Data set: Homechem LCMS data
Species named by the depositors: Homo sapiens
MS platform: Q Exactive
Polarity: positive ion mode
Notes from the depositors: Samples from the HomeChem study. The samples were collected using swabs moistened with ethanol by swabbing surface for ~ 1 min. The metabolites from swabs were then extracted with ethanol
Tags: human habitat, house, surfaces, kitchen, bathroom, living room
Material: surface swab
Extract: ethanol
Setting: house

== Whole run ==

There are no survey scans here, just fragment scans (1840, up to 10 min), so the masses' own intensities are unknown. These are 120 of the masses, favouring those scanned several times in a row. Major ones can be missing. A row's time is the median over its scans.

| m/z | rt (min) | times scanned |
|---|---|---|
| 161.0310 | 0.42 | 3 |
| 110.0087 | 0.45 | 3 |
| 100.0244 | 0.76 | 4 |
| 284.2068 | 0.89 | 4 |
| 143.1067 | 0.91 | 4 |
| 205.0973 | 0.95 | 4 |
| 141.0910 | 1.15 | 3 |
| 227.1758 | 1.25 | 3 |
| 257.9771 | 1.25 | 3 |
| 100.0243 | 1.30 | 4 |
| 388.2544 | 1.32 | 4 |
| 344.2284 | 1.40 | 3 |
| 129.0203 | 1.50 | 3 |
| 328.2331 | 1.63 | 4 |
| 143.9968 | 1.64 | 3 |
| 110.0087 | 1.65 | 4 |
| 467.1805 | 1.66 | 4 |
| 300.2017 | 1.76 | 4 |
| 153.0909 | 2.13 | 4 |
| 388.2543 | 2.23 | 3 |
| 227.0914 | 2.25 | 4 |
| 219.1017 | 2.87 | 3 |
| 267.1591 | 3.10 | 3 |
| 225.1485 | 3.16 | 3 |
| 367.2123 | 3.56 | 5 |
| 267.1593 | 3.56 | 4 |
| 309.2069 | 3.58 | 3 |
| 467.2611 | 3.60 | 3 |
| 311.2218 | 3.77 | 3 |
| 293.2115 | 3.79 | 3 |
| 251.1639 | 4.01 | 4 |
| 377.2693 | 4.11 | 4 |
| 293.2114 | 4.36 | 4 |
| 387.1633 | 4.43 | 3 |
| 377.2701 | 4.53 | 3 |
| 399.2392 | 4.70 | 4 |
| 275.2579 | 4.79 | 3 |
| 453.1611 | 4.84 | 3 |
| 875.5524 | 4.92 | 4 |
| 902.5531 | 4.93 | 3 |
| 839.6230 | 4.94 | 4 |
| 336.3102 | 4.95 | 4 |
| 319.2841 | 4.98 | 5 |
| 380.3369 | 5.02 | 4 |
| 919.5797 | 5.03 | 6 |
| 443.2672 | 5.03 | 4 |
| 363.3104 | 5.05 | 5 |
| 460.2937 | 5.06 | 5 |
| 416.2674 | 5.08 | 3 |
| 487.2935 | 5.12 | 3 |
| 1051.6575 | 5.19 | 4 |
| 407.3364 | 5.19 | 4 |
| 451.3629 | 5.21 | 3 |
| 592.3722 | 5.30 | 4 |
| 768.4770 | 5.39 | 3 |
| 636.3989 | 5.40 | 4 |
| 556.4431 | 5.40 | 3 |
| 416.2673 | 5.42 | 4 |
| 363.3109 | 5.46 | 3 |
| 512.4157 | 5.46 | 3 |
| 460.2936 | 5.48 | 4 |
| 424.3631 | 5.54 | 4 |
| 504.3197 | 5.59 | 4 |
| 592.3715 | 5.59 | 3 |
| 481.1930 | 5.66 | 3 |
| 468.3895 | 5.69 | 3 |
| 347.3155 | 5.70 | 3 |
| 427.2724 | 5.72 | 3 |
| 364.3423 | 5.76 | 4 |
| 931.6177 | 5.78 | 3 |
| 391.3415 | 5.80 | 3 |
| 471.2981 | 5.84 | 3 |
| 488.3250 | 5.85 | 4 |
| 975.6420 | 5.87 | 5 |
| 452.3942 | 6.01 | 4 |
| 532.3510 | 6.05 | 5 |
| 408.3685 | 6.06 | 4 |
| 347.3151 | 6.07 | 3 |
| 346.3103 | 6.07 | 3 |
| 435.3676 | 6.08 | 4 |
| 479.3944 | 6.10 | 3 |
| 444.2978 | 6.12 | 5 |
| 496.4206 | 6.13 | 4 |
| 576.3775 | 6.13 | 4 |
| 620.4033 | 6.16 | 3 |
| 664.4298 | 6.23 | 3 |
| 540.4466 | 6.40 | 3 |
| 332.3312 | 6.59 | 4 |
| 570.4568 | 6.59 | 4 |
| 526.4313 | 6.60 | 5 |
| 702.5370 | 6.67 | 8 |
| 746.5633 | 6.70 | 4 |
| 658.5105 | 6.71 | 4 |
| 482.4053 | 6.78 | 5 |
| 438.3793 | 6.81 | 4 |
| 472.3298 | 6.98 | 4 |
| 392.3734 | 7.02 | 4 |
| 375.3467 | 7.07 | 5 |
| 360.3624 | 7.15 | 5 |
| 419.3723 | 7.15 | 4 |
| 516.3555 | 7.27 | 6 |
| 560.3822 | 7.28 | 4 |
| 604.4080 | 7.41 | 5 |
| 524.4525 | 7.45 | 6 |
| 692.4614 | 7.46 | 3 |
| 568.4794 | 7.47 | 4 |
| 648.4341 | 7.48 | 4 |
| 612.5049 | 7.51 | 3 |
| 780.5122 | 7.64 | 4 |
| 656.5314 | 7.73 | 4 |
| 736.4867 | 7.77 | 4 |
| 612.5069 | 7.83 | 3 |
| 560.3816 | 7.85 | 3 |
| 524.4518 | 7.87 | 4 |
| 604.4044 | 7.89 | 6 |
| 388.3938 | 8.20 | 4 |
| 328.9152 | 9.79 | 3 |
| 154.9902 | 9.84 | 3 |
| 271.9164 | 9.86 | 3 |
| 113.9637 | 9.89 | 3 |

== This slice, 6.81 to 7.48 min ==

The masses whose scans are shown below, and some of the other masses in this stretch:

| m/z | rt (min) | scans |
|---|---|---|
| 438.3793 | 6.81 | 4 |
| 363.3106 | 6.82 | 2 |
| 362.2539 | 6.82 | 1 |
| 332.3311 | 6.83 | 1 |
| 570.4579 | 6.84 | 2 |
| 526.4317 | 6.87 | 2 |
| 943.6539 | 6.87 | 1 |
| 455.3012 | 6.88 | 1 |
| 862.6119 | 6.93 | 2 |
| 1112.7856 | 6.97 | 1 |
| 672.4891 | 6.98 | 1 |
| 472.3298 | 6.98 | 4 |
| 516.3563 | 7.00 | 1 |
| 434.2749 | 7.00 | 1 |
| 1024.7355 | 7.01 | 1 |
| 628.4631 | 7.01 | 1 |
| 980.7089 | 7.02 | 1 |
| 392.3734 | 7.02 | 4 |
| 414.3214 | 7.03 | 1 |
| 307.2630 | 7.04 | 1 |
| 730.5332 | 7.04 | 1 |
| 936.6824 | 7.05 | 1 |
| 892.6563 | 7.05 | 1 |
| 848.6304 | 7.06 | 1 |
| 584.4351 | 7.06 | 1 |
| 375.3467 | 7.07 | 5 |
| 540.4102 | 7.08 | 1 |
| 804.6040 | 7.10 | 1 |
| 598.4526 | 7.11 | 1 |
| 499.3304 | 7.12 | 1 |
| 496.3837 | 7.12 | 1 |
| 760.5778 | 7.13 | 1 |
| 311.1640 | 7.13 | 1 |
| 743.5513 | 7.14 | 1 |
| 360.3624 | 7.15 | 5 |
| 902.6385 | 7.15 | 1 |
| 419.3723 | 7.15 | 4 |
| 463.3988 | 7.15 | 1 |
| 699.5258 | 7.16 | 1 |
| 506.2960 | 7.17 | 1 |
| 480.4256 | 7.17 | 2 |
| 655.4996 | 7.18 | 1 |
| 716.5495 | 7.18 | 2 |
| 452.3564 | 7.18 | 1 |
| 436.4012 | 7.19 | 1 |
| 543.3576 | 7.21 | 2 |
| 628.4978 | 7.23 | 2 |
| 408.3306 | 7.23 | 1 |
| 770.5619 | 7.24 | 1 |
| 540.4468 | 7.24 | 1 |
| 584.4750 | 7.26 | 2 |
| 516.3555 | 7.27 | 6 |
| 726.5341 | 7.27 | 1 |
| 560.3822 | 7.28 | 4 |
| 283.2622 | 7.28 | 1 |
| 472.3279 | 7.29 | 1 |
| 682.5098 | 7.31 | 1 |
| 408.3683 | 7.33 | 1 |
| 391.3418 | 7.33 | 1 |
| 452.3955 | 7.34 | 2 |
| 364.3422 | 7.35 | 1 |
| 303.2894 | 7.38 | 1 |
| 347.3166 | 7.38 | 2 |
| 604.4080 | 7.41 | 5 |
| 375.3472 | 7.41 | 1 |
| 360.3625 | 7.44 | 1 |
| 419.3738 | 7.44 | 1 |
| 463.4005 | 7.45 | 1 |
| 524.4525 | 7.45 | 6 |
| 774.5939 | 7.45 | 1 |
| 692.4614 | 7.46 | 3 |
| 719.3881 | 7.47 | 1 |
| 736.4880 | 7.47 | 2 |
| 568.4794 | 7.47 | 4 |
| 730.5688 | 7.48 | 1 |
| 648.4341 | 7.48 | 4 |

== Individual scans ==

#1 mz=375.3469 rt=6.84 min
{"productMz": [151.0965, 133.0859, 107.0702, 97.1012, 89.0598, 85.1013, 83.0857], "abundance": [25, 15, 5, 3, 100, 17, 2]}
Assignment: Likely 2-[2-(2-hexadecoxyethoxy)ethoxy]ethanol, CCCCCCCCCCCCCCCCOCCOCCOCCO or a close isomer (C22H46O4, [M+H]+). Confidence 0.71. Likely class: Organooxygen compounds.
Annotated peaks:
- 85.1013 C6H13+
- 107.0702 C4H11O3+
- 151.0965 C6H15O4+

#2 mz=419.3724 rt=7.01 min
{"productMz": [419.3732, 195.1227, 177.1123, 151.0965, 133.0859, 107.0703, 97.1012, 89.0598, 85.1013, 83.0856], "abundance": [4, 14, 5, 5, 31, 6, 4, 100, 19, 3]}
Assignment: Composition C24H51O5+; not identified further. Confidence 1.00. Likely class: Organooxygen compounds.
Annotated peaks:
- 85.1013 C6H13+
- 97.1012 C7H13+
- 107.0703 C4H11O3+
- 151.0965 C6H15O4+
- 195.1227 C8H19O5+
- 419.3732 C24H51O5+ (precursor)

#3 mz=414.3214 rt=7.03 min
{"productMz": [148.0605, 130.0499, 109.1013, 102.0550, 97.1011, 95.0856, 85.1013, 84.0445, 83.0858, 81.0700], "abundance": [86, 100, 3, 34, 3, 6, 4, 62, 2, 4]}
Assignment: Glu-C18:0, C23H43NO5, [M+H]+, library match (level 2). SMILES CCCCCCCCCCCCCCCCCC(=O)NC(CCC(=O)O)C(=O)O The spectrum does not place double bonds or branches.
Annotated peaks:
- 81.0700 C6H9+
- 83.0858 C6H11+
- 84.0445 C4H6NO+
- 85.1013 C6H13+
- 95.0856 C7H11+
- 97.1011 C7H13+
- 102.0550 C4H8NO2+
- 109.1013 C8H13+
- 130.0499 C5H8NO3+
- 148.0605 C5H10NO4+

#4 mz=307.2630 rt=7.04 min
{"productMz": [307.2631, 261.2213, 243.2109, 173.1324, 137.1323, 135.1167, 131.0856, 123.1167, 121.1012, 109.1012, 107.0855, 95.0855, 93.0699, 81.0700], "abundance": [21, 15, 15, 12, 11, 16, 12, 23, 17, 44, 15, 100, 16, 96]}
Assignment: Ion C20H35O2+, likely [M+H]+ of C20H34O2; structure open. Confidence 0.97. Likely class: Fatty Acyls.
Annotated peaks:
- 81.0700 C6H9+
- 93.0699 C7H9+
- 95.0855 C7H11+
- 107.0855 C8H11+
- 109.1012 C8H13+
- 121.1012 C9H13+
- 123.1167 C9H15+
- 131.0856 C10H11+
- 135.1167 C10H15+
- 137.1323 C10H17+
- 243.2109 C18H27+
- 261.2213 C18H29O+ (C2H6O lost)
- 307.2631 C20H35O2+ (precursor)

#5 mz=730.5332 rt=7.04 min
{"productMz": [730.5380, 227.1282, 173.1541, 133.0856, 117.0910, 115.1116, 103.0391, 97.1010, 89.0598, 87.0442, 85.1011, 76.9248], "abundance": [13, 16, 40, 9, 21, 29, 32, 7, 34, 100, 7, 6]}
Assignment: By mass alone: 173.1541 C10H21O2+, 117.0910 C6H13O2+, 115.1116 C7H15O+, 103.0391 C4H7O3+, 97.1010 C7H13+, 89.0598 C4H9O2+, 87.0442 C4H7O2+, 85.1011 C6H13+.

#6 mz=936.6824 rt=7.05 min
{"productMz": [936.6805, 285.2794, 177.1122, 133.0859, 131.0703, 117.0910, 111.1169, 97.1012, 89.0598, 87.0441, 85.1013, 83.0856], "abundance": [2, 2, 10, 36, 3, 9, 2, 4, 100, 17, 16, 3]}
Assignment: Ion C46H98NO17+, likely [M+NH4]+ of C46H94O17; structure open. Confidence 0.95. Likely class: Organooxygen compounds.
Annotated peaks:
- 85.1013 C6H13+
- 87.0441 C4H7O2+
- 89.0598 C4H9O2+
- 117.0910 C6H13O2+
- 177.1122 C8H17O4+
- 936.6805 C46H98NO17+ (precursor)
Ranked candidates for C46H94O17 [M+NH4]+:
- CCCCCCCCCCOCC(C)OCC(C)OCC(C)OCC(C)OCCOCCOCCOCCOCCOCCOCCOCCOCCOCCOCCOCCO (in silico) (0.16)
- other (0.84)

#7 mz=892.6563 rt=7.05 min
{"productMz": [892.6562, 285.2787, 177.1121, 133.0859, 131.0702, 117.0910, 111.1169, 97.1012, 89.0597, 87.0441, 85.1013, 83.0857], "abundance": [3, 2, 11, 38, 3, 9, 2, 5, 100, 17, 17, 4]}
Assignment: [M+NH4]+ of C44H90O16; a weak lead is CCCCCCCCCCCCCCOCCOCCOCCOCCOCCOCCOCCOCCOCCOCCOCCOCCOCCOCCOCCO or something close to it. Confidence 0.52.
Annotated peaks:
- 83.0857 C6H11+
- 85.1013 C6H13+
- 87.0441 C4H7O2+
- 89.0597 C4H9O2+
- 97.1012 C7H13+
- 117.0910 C6H13O2+
- 177.1121 C8H17O4+
- 892.6562 C44H94NO16+ (precursor)
Ranked candidates for C44H90O16 [M+NH4]+:
- CCCCCCCCCCCCCCOCCOCCOCCOCCOCCOCCOCCOCCOCCOCCOCCOCCOCCOCCOCCO (0.33)
- other (0.67)

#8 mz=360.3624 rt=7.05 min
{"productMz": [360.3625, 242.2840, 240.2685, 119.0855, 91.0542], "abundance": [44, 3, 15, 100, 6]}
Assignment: [M]+ of C25H46N; a weak lead is (4-ethylphenyl)methyl-dimethyl-tetradecylazanium, CCCCCCCCCCCCCC[N+](C)(C)Cc1ccc(CC)cc1 or something close to it. Confidence 0.62. Likely class: Benzene and substituted derivatives.
Annotated peaks:
- 91.0542 C7H7+
- 119.0855 C9H11+
- 240.2685 C16H34N+
- 360.3625 C25H46N+ (precursor)

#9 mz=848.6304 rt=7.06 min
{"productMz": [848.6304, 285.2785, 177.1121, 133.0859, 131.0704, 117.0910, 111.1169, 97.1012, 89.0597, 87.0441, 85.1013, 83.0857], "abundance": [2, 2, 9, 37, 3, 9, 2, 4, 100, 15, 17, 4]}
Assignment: Ion C42H90NO15+, likely [M+NH4]+ of C42H86O15; structure open. Confidence 0.79. Likely class: Organooxygen compounds.
Annotated peaks:
- 85.1013 C6H13+
- 87.0441 C4H7O2+
- 89.0597 C4H9O2+
- 117.0910 C6H13O2+
- 177.1121 C8H17O4+
- 848.6304 C42H90NO15+ (precursor)
Ranked candidates for C42H86O15 [M+NH4]+:
- CCCCCCCCCCCCCCOCCOCCOCCOCCOCCOCCOCCOCCOCCOCCOCCOCCOCCOCCO (0.47)
- other (0.53)

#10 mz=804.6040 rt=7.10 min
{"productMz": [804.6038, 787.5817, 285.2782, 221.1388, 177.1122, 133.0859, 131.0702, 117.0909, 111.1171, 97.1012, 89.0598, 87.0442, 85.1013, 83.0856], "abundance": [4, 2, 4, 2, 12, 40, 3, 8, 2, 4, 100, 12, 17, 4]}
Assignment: Ion C40H86NO14+, likely [M+NH4]+ of C40H82O14; structure open. Confidence 0.93. Likely class: Organooxygen compounds.
Annotated peaks:
- 85.1013 C6H13+
- 87.0442 C4H7O2+
- 89.0598 C4H9O2+
- 117.0909 C6H13O2+
- 177.1122 C8H17O4+
- 804.6038 C40H86NO14+ (precursor)
Ranked candidates for C40H82O14 [M+NH4]+:
- CCCCCCCCCCCCCCOCCOCCOCCOCCOCCOCCOCCOCCOCCOCCOCCOCCOCCO (0.49)
- other (0.51)

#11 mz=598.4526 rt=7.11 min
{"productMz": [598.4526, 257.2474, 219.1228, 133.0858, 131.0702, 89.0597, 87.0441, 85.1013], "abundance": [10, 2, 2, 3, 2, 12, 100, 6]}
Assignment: [M+NH4]+ of C30H60O10; a weak lead is CCCCCCCCCCCCOCCOCCOCCOCCOCCOCCOCCOCCOC(C)=O or something close to it. Confidence 0.52. Likely class: Carboxylic acids and derivatives.
Annotated peaks:
- 85.1013 C6H13+
- 87.0441 C4H7O2+
- 89.0597 C4H9O2+
- 598.4526 C30H64NO10+ (precursor)

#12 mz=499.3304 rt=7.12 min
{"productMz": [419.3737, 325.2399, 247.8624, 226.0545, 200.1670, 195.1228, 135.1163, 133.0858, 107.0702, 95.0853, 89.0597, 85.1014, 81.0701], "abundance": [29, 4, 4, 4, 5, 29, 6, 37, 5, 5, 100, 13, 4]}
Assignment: [M+H]+ of C24H50O8S; a weak lead is CCCCCCCCCCCCCCCCOCCOCCOCCOCCOS(=O)(=O)O or something close to it. Confidence 0.54. Likely class: Organic sulfuric acids and derivatives.
Annotated peaks:
- 81.0701 C6H9+
- 85.1014 C6H13+
- 89.0597 C4H9O2+
- 95.0853 C7H11+
- 107.0702 C4H11O3+
- 135.1163 C10H15+
- 195.1228 C8H19O5+
- 419.3737 C24H51O5+ (SO3 lost)

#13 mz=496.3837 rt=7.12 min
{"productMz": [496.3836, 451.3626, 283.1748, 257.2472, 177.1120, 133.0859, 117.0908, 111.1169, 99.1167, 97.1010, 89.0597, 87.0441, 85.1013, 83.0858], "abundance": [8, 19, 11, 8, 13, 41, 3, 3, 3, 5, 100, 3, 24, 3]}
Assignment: Ion C25H54NO8+, likely [M+NH4]+ of C25H50O8; structure open. Confidence 0.75. Likely class: Carboxylic acids and derivatives.
Annotated peaks:
- 85.1013 C6H13+
- 89.0597 C4H9O2+
- 97.1010 C7H13+
- 177.1120 C8H17O4+
- 257.2472 C16H33O2+
- 283.1748 C12H27O7+
- 451.3626 C24H51O7+ (CH3NO lost)
- 496.3836 C25H54NO8+ (precursor)
Ranked candidates for C25H50O8 [M+NH4]+:
- CCCCCCCCCCCCOCCOCCOCCOCCOCCOCCOC=O (in silico) (0.16)
- other (0.84)

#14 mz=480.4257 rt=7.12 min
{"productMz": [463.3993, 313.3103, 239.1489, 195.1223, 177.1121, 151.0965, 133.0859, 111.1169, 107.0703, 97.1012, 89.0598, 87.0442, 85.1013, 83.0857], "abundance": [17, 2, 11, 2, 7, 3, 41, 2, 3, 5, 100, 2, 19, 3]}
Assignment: [M+NH4]+ of C26H54O6; a weak lead is 2-[2-[2-[2-(2-hexadecoxyethoxy)ethoxy]ethoxy]ethoxy]ethanol, CCCCCCCCCCCCCCCCOCCOCCOCCOCCOCCO or something close to it. Confidence 0.56.
Annotated peaks:
- 85.1013 C6H13+
- 97.1012 C7H13+
- 239.1489 C10H23O6+
- 463.3993 C26H55O6+ (NH3 lost)

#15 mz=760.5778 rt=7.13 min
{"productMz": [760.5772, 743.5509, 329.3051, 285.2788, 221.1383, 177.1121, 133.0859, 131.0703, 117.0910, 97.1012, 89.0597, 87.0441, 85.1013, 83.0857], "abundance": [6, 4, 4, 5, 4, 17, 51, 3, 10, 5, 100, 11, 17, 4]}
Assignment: Ion C38H82NO13+, likely [M+NH4]+ of C38H78O13; structure open. Confidence 0.97. Likely class: Organooxygen compounds.
Annotated peaks:
- 85.1013 C6H13+
- 87.0441 C4H7O2+
- 89.0597 C4H9O2+
- 97.1012 C7H13+
- 117.0910 C6H13O2+
- 177.1121 C8H17O4+
- 285.2788 C18H37O2+
- 743.5509 C38H79O13+ (NH3 lost)
- 760.5772 C38H82NO13+ (precursor)

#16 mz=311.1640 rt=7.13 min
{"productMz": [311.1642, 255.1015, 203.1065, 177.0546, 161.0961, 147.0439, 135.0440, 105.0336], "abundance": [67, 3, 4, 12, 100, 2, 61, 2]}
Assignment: C20H22O3, seen as [M+H]+. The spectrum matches Avobenzone, COc1ccc(C(=O)CC(=O)c2ccc(C(C)(C)C)cc2)cc1 (MSI level 2). Class: Phenylpropanoids and polyketides > Linear 1,3-diarylpropanoids.
Annotated peaks:
- 105.0336 C7H5O+ benzoyl
- 135.0440 C8H7O2+ methylenedioxybenzyl or methoxybenzoyl
- 147.0439 C9H7O2+
- 161.0961 C11H13O+ (piece *C(=O)c1ccc(C(C)(C)C)cc1)
- 177.0546 C10H9O3+ (piece *C(=O)CC(=O)c1ccc(OC)cc1)
- 203.1065 C13H15O2+ (piece *C(=O)CC(=O)c1ccc(C(C)(C)C)cc1)
- 255.1015 C16H15O3+ (piece *c1ccc(C(=O)CC(=O)c2ccc(OC)cc2)cc1)
- 311.1642 C20H23O3+ (precursor)

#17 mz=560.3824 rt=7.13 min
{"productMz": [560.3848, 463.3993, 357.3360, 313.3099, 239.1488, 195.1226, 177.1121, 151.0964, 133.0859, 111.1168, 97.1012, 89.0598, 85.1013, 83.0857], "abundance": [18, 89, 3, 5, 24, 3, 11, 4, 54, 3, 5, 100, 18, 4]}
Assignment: [M+NH4]+ of C26H54O9S; a weak lead is CCCCCCCCCCCCCCCCOCCOCCOCCOCCOCCOS(=O)(=O)O or something close to it. Confidence 0.53. Likely class: Organic sulfuric acids and derivatives.
Annotated peaks:
- 85.1013 C6H13+
- 89.0598 C4H9O2+
- 97.1012 C7H13+
- 151.0964 C6H15O4+
- 177.1121 C8H17O4+
- 239.1488 C10H23O6+
- 313.3099 C20H41O2+
- 463.3993 C26H55O6+ (H3NO3S lost)
- 560.3848 C26H58NO9S+ (precursor)

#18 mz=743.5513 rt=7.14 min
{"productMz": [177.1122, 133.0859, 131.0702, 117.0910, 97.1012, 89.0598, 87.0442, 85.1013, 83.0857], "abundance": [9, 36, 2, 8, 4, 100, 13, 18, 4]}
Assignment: Appears at about the same time as scan 15, and together they fit one molecule, C38H78O13, as [M+NH4]+ there and [M+H]+ here. [M+H]+ of C38H78O13; a weak lead is CCCCCCCCCCCCCCOCCOCCOCCOCCOCCOCCOCCOCCOCCOCCOCCOCCO or something close to it. Confidence 0.53. Likely class: Organooxygen compounds.
Annotated peaks:
- 85.1013 C6H13+
- 87.0442 C4H7O2+
- 89.0598 C4H9O2+
- 97.1012 C7H13+
- 117.0910 C6H13O2+
- 177.1122 C8H17O4+

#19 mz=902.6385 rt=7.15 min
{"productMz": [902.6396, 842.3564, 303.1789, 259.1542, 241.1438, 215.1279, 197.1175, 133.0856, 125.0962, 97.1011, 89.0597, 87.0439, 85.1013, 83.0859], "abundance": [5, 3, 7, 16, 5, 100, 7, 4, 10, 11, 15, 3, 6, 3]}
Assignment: By mass alone: 125.0962 C8H13O+, 97.1011 C7H13+, 89.0597 C4H9O2+, 85.1013 C6H13+.

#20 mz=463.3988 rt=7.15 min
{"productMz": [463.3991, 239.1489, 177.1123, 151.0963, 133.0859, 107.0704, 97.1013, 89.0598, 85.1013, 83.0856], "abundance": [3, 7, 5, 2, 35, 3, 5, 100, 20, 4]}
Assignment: Comes out with scan 14, and the two masses fit one molecule, C26H54O6, as [M+NH4]+ there and [M+H]+ here. That would make the ion C26H55O6+.
Annotated peaks:
- 83.0856 C6H11+
- 85.1013 C6H13+
- 97.1013 C7H13+
- 239.1489 C10H23O6+
- 463.3991 C26H55O6+ (precursor)

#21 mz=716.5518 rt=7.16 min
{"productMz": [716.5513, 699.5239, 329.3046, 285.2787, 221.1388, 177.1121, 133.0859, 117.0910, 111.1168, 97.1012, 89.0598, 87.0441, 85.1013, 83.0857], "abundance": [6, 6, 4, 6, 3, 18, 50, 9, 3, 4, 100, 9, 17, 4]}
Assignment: [M+NH4]+ of C36H74O12; a weak lead is CCCCCCCCCCCCCCOCCOCCOCCOCCOCCOCCOCCOCCOCCOCCOCCO or something close to it. Confidence 0.69. Likely class: Organooxygen compounds.
Annotated peaks:
- 85.1013 C6H13+
- 87.0441 C4H7O2+
- 89.0598 C4H9O2+
- 97.1012 C7H13+
- 117.0910 C6H13O2+
- 177.1121 C8H17O4+
- 285.2787 C18H37O2+
- 699.5239 C36H75O12+ (NH3 lost)
- 716.5513 C36H78NO12+ (precursor)

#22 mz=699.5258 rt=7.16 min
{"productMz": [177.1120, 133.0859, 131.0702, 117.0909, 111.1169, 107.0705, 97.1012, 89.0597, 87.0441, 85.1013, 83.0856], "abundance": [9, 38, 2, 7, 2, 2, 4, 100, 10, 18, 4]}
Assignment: [M+H]+ of C36H74O12; a weak lead is CCCCCCCCCCCCCCOCCOCCOCCOCCOCCOCCOCCOCCOCCOCCOCCO or something close to it. Confidence 0.58. Likely class: Organooxygen compounds.
Annotated peaks:
- 85.1013 C6H13+
- 87.0441 C4H7O2+
- 89.0597 C4H9O2+
- 117.0909 C6H13O2+
- 177.1120 C8H17O4+

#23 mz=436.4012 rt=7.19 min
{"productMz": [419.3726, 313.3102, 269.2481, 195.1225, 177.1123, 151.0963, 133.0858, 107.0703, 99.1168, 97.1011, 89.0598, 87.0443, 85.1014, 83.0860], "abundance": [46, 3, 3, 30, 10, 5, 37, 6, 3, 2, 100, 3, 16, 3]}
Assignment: Likely 2-[2-[2-(2-hexadecoxyethoxy)ethoxy]ethoxy]ethanol, CCCCCCCCCCCCCCCCOCCOCCOCCOCCO or a close isomer (C24H50O5, [M+NH4]+). Confidence 0.73. Likely class: Organooxygen compounds.
Annotated peaks:
- 85.1014 C6H13+
- 107.0703 C4H11O3+
- 151.0963 C6H15O4+
- 195.1225 C8H19O5+
- 419.3726 C24H51O5+ (NH3 lost)

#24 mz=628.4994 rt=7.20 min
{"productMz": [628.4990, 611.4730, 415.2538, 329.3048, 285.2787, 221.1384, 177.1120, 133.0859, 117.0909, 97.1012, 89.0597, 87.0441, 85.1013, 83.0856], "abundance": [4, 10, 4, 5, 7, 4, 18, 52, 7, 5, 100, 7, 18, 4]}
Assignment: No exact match. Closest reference: Polidocanol, CCCCCCCCCCCCOCCOCCOCCOCCOCCOCCOCCOCCOCCO ([M+NH4]+ 600.4681), shifted by +28.0313 (+C2H4). So [M+NH4]+ of C32H66O10. Likely change: C2H4 more (chain two carbons longer, or two methyls).
Annotated peaks:
- 83.0856 C6H11+
- 85.1013 C6H13+
- 87.0441 C4H7O2+
- 89.0597 C4H9O2+
- 97.1012 C7H13+
- 117.0909 C6H13O2+
- 177.1120 C8H17O4+
- 221.1384 C10H21O5+
- 285.2787 C18H37O2+
- 329.3048 C20H41O3+
- 415.2538 C18H39O10+
- 611.4730 C32H67O10+ (NH3 lost)
- 628.4990 C32H70NO10+ (precursor)

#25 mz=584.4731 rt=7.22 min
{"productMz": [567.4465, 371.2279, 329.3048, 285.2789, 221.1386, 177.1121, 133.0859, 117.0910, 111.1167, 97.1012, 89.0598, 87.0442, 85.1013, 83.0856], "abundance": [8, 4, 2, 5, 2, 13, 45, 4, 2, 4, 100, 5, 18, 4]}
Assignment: [M+NH4]+ of C30H62O9; a weak lead is CCCCCCCCCCCCCCOCCOCCOCCOCCOCCOCCOCCOCCO or something close to it. Confidence 0.65. Likely class: Organooxygen compounds.
Annotated peaks:
- 85.1013 C6H13+
- 87.0442 C4H7O2+
- 89.0598 C4H9O2+
- 97.1012 C7H13+
- 117.0910 C6H13O2+
- 177.1121 C8H17O4+
- 285.2789 C18H37O2+
- 371.2279 C16H35O9+
- 567.4465 C30H63O9+ (NH3 lost)

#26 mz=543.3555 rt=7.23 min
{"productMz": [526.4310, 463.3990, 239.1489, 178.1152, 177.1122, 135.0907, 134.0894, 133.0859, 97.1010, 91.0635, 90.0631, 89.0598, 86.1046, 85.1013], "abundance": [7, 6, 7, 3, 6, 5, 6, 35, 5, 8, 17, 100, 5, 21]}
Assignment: Elutes with scan 17, and together they fit one molecule, C26H54O9S, as [M+NH4]+ there and [M+H]+ here. So this ion is probably C26H55O9S+.
Annotated peaks:
- 85.1013 C6H13+
- 89.0598 C4H9O2+
- 97.1010 C7H13+
- 177.1122 C8H17O4+
- 239.1489 C10H23O6+
- 463.3990 C26H55O6+ (SO3 lost)

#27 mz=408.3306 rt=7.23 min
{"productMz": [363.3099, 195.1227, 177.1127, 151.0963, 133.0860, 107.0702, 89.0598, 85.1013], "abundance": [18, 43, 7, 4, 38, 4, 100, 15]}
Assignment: [M+NH4]+ of C21H42O6; a weak lead is 2-[2-[2-(2-dodecoxyethoxy)ethoxy]ethoxy]ethyl formate, CCCCCCCCCCCCOCCOCCOCCOCCOC=O or something close to it. Confidence 0.56. Likely class: Carboxylic acids and derivatives.
Annotated peaks:
- 85.1013 C6H13+
- 107.0702 C4H11O3+
- 195.1227 C8H19O5+
- 363.3099 C20H43O5+ (CH3NO lost)

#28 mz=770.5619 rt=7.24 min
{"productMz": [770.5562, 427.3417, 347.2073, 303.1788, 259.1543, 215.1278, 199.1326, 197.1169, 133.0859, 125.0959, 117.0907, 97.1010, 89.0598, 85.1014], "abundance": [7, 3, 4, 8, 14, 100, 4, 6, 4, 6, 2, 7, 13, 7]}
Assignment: By mass alone: 125.0959 C8H13O+, 97.1010 C7H13+, 89.0598 C4H9O2+, 85.1014 C6H13+.

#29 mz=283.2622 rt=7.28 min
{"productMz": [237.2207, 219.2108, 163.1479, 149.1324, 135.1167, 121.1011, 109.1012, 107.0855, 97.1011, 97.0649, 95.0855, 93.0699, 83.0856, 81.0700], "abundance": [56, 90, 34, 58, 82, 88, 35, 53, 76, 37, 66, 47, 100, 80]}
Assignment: C18H34O2, [M+H]+: FA 18:1 or an isomer (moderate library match). Compound class: fatty acid.
Annotated peaks:
- 81.0700 C6H9+
- 83.0856 C6H11+
- 93.0699 C7H9+
- 95.0855 C7H11+
- 97.0649 C6H9O+
- 97.1011 C7H13+
- 107.0855 C8H11+
- 109.1012 C8H13+
- 121.1011 C9H13+
- 135.1167 C10H15+
- 149.1324 C11H17+
- 219.2108 C16H27+

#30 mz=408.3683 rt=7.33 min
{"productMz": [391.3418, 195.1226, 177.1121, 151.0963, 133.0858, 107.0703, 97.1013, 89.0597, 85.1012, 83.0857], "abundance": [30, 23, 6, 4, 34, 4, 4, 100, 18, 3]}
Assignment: [M+NH4]+ of C22H46O5; a weak lead is 2-[2-[2-(2-tetradecoxyethoxy)ethoxy]ethoxy]ethanol, CCCCCCCCCCCCCCOCCOCCOCCOCCO or something close to it. Confidence 0.69. Likely class: Organooxygen compounds.
Annotated peaks:
- 85.1012 C6H13+
- 97.1013 C7H13+
- 195.1226 C8H19O5+
- 391.3418 C22H47O5+ (NH3 lost)

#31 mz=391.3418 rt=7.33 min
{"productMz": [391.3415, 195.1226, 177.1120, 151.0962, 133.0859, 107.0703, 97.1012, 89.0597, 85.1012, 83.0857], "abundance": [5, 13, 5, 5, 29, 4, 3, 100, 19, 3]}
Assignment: Elutes with scan 30, and together they fit one molecule, C22H46O5, as [M+NH4]+ there and [M+H]+ here. That would make the ion C22H47O5+.
Annotated peaks:
- 85.1012 C6H13+
- 107.0703 C4H11O3+
- 151.0962 C6H15O4+
- 195.1226 C8H19O5+
- 391.3415 C22H47O5+ (precursor)

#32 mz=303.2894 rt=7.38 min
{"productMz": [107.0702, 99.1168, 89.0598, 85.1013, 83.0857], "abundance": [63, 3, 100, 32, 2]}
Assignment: Ion C18H39O3+, likely [M+H]+ of C18H38O3; structure open. Confidence 0.99.
Annotated peaks:
- 85.1013 C6H13+
- 107.0702 C4H11O3+
Ranked candidates for C18H38O3 [M+H]+:
- 2-(2-tetradecoxyethoxy)ethanol, CCCCCCCCCCCCCCOCCOCCO (0.35)
- other (0.65)

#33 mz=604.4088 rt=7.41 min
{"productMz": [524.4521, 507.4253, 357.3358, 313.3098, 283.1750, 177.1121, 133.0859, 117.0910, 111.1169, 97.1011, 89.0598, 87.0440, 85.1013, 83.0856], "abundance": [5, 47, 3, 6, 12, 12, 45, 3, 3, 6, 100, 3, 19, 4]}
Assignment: [M+NH4]+ of C28H58O10S; a weak lead is CCCCCCCCCCCCCCCCOCCOCCOCCOCCOCCOCCOS(=O)(=O)O or something close to it. Confidence 0.70. Likely class: Organic sulfuric acids and derivatives.
Annotated peaks:
- 83.0856 C6H11+
- 85.1013 C6H13+
- 89.0598 C4H9O2+
- 97.1011 C7H13+
- 177.1121 C8H17O4+
- 283.1750 C12H27O7+
- 313.3098 C20H41O2+
- 507.4253 C28H59O7+ (H3NO3S lost)

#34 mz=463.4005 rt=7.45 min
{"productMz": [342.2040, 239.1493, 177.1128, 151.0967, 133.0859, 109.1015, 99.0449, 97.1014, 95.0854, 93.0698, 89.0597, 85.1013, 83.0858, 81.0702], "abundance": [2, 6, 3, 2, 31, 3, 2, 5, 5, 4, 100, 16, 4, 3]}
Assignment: Composition C26H55O6+; not identified further. Confidence 1.00. Likely class: Organooxygen compounds.
Annotated peaks:
- 83.0858 C6H11+
- 85.1013 C6H13+
- 95.0854 C7H11+
- 97.1014 C7H13+
- 239.1493 C10H23O6+

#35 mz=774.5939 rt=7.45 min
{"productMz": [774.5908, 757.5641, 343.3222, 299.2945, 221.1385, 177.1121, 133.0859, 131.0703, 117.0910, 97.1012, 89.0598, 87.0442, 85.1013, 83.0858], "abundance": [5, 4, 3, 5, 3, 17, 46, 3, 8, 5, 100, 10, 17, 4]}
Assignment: Ion C39H84NO13+, likely [M+NH4]+ of C39H80O13; structure open. Confidence 0.99. Likely class: Organooxygen compounds.
Annotated peaks:
- 83.0858 C6H11+
- 85.1013 C6H13+
- 87.0442 C4H7O2+
- 89.0598 C4H9O2+
- 97.1012 C7H13+
- 117.0910 C6H13O2+
- 177.1121 C8H17O4+
- 299.2945 C19H39O2+
- 774.5908 C39H84NO13+ (precursor)
Ranked candidates for C39H80O13 [M+NH4]+:
- CCCCCCCCCCCCCCCOCCOCCOCCOCCOCCOCCOCCOCCOCCOCCOCCOCCO (0.49)
- other (0.51)

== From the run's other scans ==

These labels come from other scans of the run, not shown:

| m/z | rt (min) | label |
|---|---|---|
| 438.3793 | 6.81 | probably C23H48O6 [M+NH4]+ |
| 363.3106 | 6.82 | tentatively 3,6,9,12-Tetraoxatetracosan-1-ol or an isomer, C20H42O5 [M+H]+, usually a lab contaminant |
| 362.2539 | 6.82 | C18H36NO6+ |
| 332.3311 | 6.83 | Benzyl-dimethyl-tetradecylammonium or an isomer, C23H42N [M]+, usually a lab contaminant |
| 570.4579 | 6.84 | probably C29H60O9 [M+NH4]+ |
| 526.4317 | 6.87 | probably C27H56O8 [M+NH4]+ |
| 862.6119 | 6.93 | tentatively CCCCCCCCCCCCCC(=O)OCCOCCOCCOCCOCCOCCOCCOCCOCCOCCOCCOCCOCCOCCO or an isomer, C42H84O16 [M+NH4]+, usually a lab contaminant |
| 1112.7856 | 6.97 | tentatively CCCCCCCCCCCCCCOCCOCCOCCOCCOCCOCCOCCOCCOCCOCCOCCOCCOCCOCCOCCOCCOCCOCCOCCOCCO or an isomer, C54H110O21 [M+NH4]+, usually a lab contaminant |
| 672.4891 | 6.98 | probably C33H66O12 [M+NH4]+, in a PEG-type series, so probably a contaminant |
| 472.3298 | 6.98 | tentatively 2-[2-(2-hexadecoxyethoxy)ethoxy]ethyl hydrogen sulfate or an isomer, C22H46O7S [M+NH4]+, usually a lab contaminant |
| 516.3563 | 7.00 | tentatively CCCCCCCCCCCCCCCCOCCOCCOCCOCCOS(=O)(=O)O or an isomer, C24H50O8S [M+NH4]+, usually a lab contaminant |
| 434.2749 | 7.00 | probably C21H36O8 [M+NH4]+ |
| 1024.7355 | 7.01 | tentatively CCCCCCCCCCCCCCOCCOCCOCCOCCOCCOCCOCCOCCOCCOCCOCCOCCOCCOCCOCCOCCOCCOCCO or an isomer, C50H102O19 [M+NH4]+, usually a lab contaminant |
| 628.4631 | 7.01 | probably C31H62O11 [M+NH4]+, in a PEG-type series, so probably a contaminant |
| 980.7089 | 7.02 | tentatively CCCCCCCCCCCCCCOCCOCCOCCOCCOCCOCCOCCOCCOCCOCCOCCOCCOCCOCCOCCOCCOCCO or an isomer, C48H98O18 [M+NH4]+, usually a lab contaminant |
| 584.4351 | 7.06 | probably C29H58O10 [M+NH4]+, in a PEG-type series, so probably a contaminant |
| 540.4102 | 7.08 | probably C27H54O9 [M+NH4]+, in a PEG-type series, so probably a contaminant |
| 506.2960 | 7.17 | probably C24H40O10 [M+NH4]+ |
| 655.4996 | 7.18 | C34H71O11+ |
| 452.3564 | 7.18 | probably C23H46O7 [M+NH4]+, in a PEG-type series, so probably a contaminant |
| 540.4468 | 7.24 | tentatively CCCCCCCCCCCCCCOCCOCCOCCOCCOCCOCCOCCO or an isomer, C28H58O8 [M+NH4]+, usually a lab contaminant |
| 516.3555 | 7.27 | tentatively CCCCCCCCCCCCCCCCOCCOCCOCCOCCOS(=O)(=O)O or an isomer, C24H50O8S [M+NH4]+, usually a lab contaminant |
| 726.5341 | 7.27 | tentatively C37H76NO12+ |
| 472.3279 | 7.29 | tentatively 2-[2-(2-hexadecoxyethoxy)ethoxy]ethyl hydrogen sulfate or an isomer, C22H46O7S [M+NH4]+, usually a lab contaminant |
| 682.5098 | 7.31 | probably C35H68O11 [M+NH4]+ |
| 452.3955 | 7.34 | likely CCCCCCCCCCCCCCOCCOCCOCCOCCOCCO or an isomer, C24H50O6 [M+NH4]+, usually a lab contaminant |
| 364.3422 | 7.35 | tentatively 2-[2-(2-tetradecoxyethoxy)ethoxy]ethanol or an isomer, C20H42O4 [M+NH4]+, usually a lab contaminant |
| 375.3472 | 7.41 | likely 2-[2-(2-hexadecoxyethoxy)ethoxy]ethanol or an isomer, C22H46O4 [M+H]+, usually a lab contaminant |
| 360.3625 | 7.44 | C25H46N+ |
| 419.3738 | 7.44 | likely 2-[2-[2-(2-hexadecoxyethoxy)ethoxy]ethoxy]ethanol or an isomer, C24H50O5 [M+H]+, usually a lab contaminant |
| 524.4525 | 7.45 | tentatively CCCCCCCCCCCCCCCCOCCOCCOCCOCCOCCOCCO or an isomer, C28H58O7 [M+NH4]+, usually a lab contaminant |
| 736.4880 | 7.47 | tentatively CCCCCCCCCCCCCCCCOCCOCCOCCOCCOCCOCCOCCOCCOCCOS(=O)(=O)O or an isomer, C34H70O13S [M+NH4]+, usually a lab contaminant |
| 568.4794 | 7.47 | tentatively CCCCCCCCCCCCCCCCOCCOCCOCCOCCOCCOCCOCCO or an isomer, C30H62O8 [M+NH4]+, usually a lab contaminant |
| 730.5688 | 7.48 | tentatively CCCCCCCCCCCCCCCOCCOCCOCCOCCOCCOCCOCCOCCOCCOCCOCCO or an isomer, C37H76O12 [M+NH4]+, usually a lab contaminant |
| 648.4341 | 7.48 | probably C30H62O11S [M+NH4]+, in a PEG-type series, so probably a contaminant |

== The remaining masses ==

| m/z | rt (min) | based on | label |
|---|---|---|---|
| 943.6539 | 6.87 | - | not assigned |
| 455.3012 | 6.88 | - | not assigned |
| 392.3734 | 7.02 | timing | probably [M+NH4]+ of the molecule that gives 375.3467 (likely 2-[2-(2-hexadecoxyethoxy)ethoxy]ethanol or an isomer), usually a lab contaminant |
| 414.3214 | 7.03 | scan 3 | putatively Glu-C18:0 or an isomer, C23H43NO5 [M+H]+ |
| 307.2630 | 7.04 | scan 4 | probably C20H34O2 [M+H]+ |
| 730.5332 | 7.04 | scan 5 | not assigned |
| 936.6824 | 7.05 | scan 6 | probably C46H94O17 [M+NH4]+, in a PEG-type series, so probably a contaminant |
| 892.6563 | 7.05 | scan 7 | tentatively CCCCCCCCCCCCCCOCCOCCOCCOCCOCCOCCOCCOCCOCCOCCOCCOCCOCCOCCOCCO or an isomer, C44H90O16 [M+NH4]+, usually a lab contaminant |
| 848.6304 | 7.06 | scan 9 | probably C42H86O15 [M+NH4]+, in a PEG-type series, so probably a contaminant |
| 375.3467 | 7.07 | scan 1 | likely 2-[2-(2-hexadecoxyethoxy)ethoxy]ethanol or an isomer, C22H46O4 [M+H]+, usually a lab contaminant |
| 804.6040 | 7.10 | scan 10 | probably C40H82O14 [M+NH4]+, in a PEG-type series, so probably a contaminant |
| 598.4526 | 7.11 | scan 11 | tentatively CCCCCCCCCCCCOCCOCCOCCOCCOCCOCCOCCOCCOC(C)=O or an isomer, C30H60O10 [M+NH4]+, usually a lab contaminant |
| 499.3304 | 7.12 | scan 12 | tentatively CCCCCCCCCCCCCCCCOCCOCCOCCOCCOS(=O)(=O)O or an isomer, C24H50O8S [M+H]+, usually a lab contaminant |
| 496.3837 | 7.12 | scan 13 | probably C25H50O8 [M+NH4]+, in a PEG-type series, so probably a contaminant |
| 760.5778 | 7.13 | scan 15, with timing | probably [M+NH4]+ of the molecule that gives 743.5513 (C38H78O13), usually a lab contaminant |
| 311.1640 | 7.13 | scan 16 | putatively Avobenzone, C20H22O3 [M+H]+ |
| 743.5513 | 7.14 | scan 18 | tentatively CCCCCCCCCCCCCCOCCOCCOCCOCCOCCOCCOCCOCCOCCOCCOCCOCCO or an isomer, C38H78O13 [M+H]+, usually a lab contaminant |
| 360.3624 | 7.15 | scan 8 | tentatively (4-ethylphenyl)methyl-dimethyl-tetradecylazanium or an isomer, C25H46N [M]+, usually a lab contaminant |
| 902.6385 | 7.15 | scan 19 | not assigned |
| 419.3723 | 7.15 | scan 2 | C24H51O5+ |
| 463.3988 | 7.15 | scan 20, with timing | probably [M+H]+ of the molecule that gives 480.4256 (C26H54O6), usually a lab contaminant |
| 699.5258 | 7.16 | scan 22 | tentatively CCCCCCCCCCCCCCOCCOCCOCCOCCOCCOCCOCCOCCOCCOCCOCCO or an isomer, C36H74O12 [M+H]+, usually a lab contaminant |
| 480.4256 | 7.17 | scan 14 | tentatively 2-[2-[2-[2-(2-hexadecoxyethoxy)ethoxy]ethoxy]ethoxy]ethanol or an isomer, C26H54O6 [M+NH4]+, usually a lab contaminant |
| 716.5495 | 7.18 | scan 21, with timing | probably [M+NH4]+ of the molecule that gives 699.5258 (C36H74O12), usually a lab contaminant |
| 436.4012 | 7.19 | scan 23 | likely 2-[2-[2-(2-hexadecoxyethoxy)ethoxy]ethoxy]ethanol or an isomer, C24H50O5 [M+NH4]+, usually a lab contaminant |
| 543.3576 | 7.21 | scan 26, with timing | probably [M+H]+ of the molecule that gives 560.3822 (tentatively CCCCCCCCCCCCCCCCOCCOCCOCCOCCOCCOS(=O)(=O)O or an isomer), usually a lab contaminant |
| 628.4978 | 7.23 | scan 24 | probably C32H66O10 [M+NH4]+, in a PEG-type series, so probably a contaminant |
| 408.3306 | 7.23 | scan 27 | tentatively 2-[2-[2-(2-dodecoxyethoxy)ethoxy]ethoxy]ethyl formate or an isomer, C21H42O6 [M+NH4]+, usually a lab contaminant |
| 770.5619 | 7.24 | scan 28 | not assigned |
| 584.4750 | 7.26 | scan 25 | tentatively CCCCCCCCCCCCCCOCCOCCOCCOCCOCCOCCOCCOCCO or an isomer, C30H62O9 [M+NH4]+, usually a lab contaminant |
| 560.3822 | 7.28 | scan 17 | tentatively CCCCCCCCCCCCCCCCOCCOCCOCCOCCOCCOS(=O)(=O)O or an isomer, C26H54O9S [M+NH4]+, usually a lab contaminant |
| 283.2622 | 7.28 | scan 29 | tentatively FA 18:1 or an isomer, C18H34O2 [M+H]+ |
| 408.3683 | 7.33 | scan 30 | tentatively 2-[2-[2-(2-tetradecoxyethoxy)ethoxy]ethoxy]ethanol or an isomer, C22H46O5 [M+NH4]+, usually a lab contaminant |
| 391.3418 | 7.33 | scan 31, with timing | probably [M+H]+ of the molecule that gives 408.3683 (C22H46O5), usually a lab contaminant |
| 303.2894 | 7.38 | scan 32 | probably C18H38O3 [M+H]+ |
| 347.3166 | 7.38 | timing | probably [M+H]+ of the molecule that gives 364.3422 (tentatively 2-[2-(2-tetradecoxyethoxy)ethoxy]ethanol or an isomer), usually a lab contaminant |
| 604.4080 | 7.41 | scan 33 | tentatively CCCCCCCCCCCCCCCCOCCOCCOCCOCCOCCOCCOS(=O)(=O)O or an isomer, C28H58O10S [M+NH4]+, usually a lab contaminant |
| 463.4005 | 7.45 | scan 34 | C26H55O6+ |
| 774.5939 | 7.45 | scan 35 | probably C39H80O13 [M+NH4]+, in a PEG-type series, so probably a contaminant |
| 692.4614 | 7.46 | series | likely a PEG-type polymer or detergent, in a series 44.026 Da apart in neutral mass |
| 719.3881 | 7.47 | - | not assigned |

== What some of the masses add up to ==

- At 7.07 min, 2 masses probably come from one molecule, likely 2-[2-(2-hexadecoxyethoxy)ethoxy]ethanol or an isomer (C22H46O4), usually a lab contaminant: 375.3467 [M+H]+ and 392.3734 [M+NH4]+.
- At 7.14 min, 2 masses probably come from one molecule, tentatively CCCCCCCCCCCCCCOCCOCCOCCOCCOCCOCCOCCOCCOCCOCCOCCOCCO or an isomer (C38H78O13), usually a lab contaminant: 743.5513 [M+H]+ and 760.5778 [M+NH4]+.
- At 7.16 min, 2 masses probably come from one molecule, tentatively CCCCCCCCCCCCCCOCCOCCOCCOCCOCCOCCOCCOCCOCCOCCOCCO or an isomer (C36H74O12), usually a lab contaminant: 699.5258 [M+H]+ and 716.5495 [M+NH4]+.
- At 7.17 min, 2 masses probably come from one molecule, tentatively 2-[2-[2-[2-(2-hexadecoxyethoxy)ethoxy]ethoxy]ethoxy]ethanol or an isomer (C26H54O6), usually a lab contaminant: 480.4256 [M+NH4]+ and 463.3988 [M+H]+.
- At 7.28 min, 2 masses probably come from one molecule, tentatively CCCCCCCCCCCCCCCCOCCOCCOCCOCCOCCOS(=O)(=O)O or an isomer (C26H54O9S), usually a lab contaminant: 560.3822 [M+NH4]+ and 543.3576 [M+H]+.
- At 7.33 min, 2 masses probably come from one molecule, tentatively 2-[2-[2-(2-tetradecoxyethoxy)ethoxy]ethoxy]ethanol or an isomer (C22H46O5), usually a lab contaminant: 408.3683 [M+NH4]+ and 391.3418 [M+H]+.
- At 7.35 min, 2 masses probably come from one molecule, tentatively 2-[2-(2-tetradecoxyethoxy)ethoxy]ethanol or an isomer (C20H42O4), usually a lab contaminant: 364.3422 [M+NH4]+ and 347.3166 [M+H]+.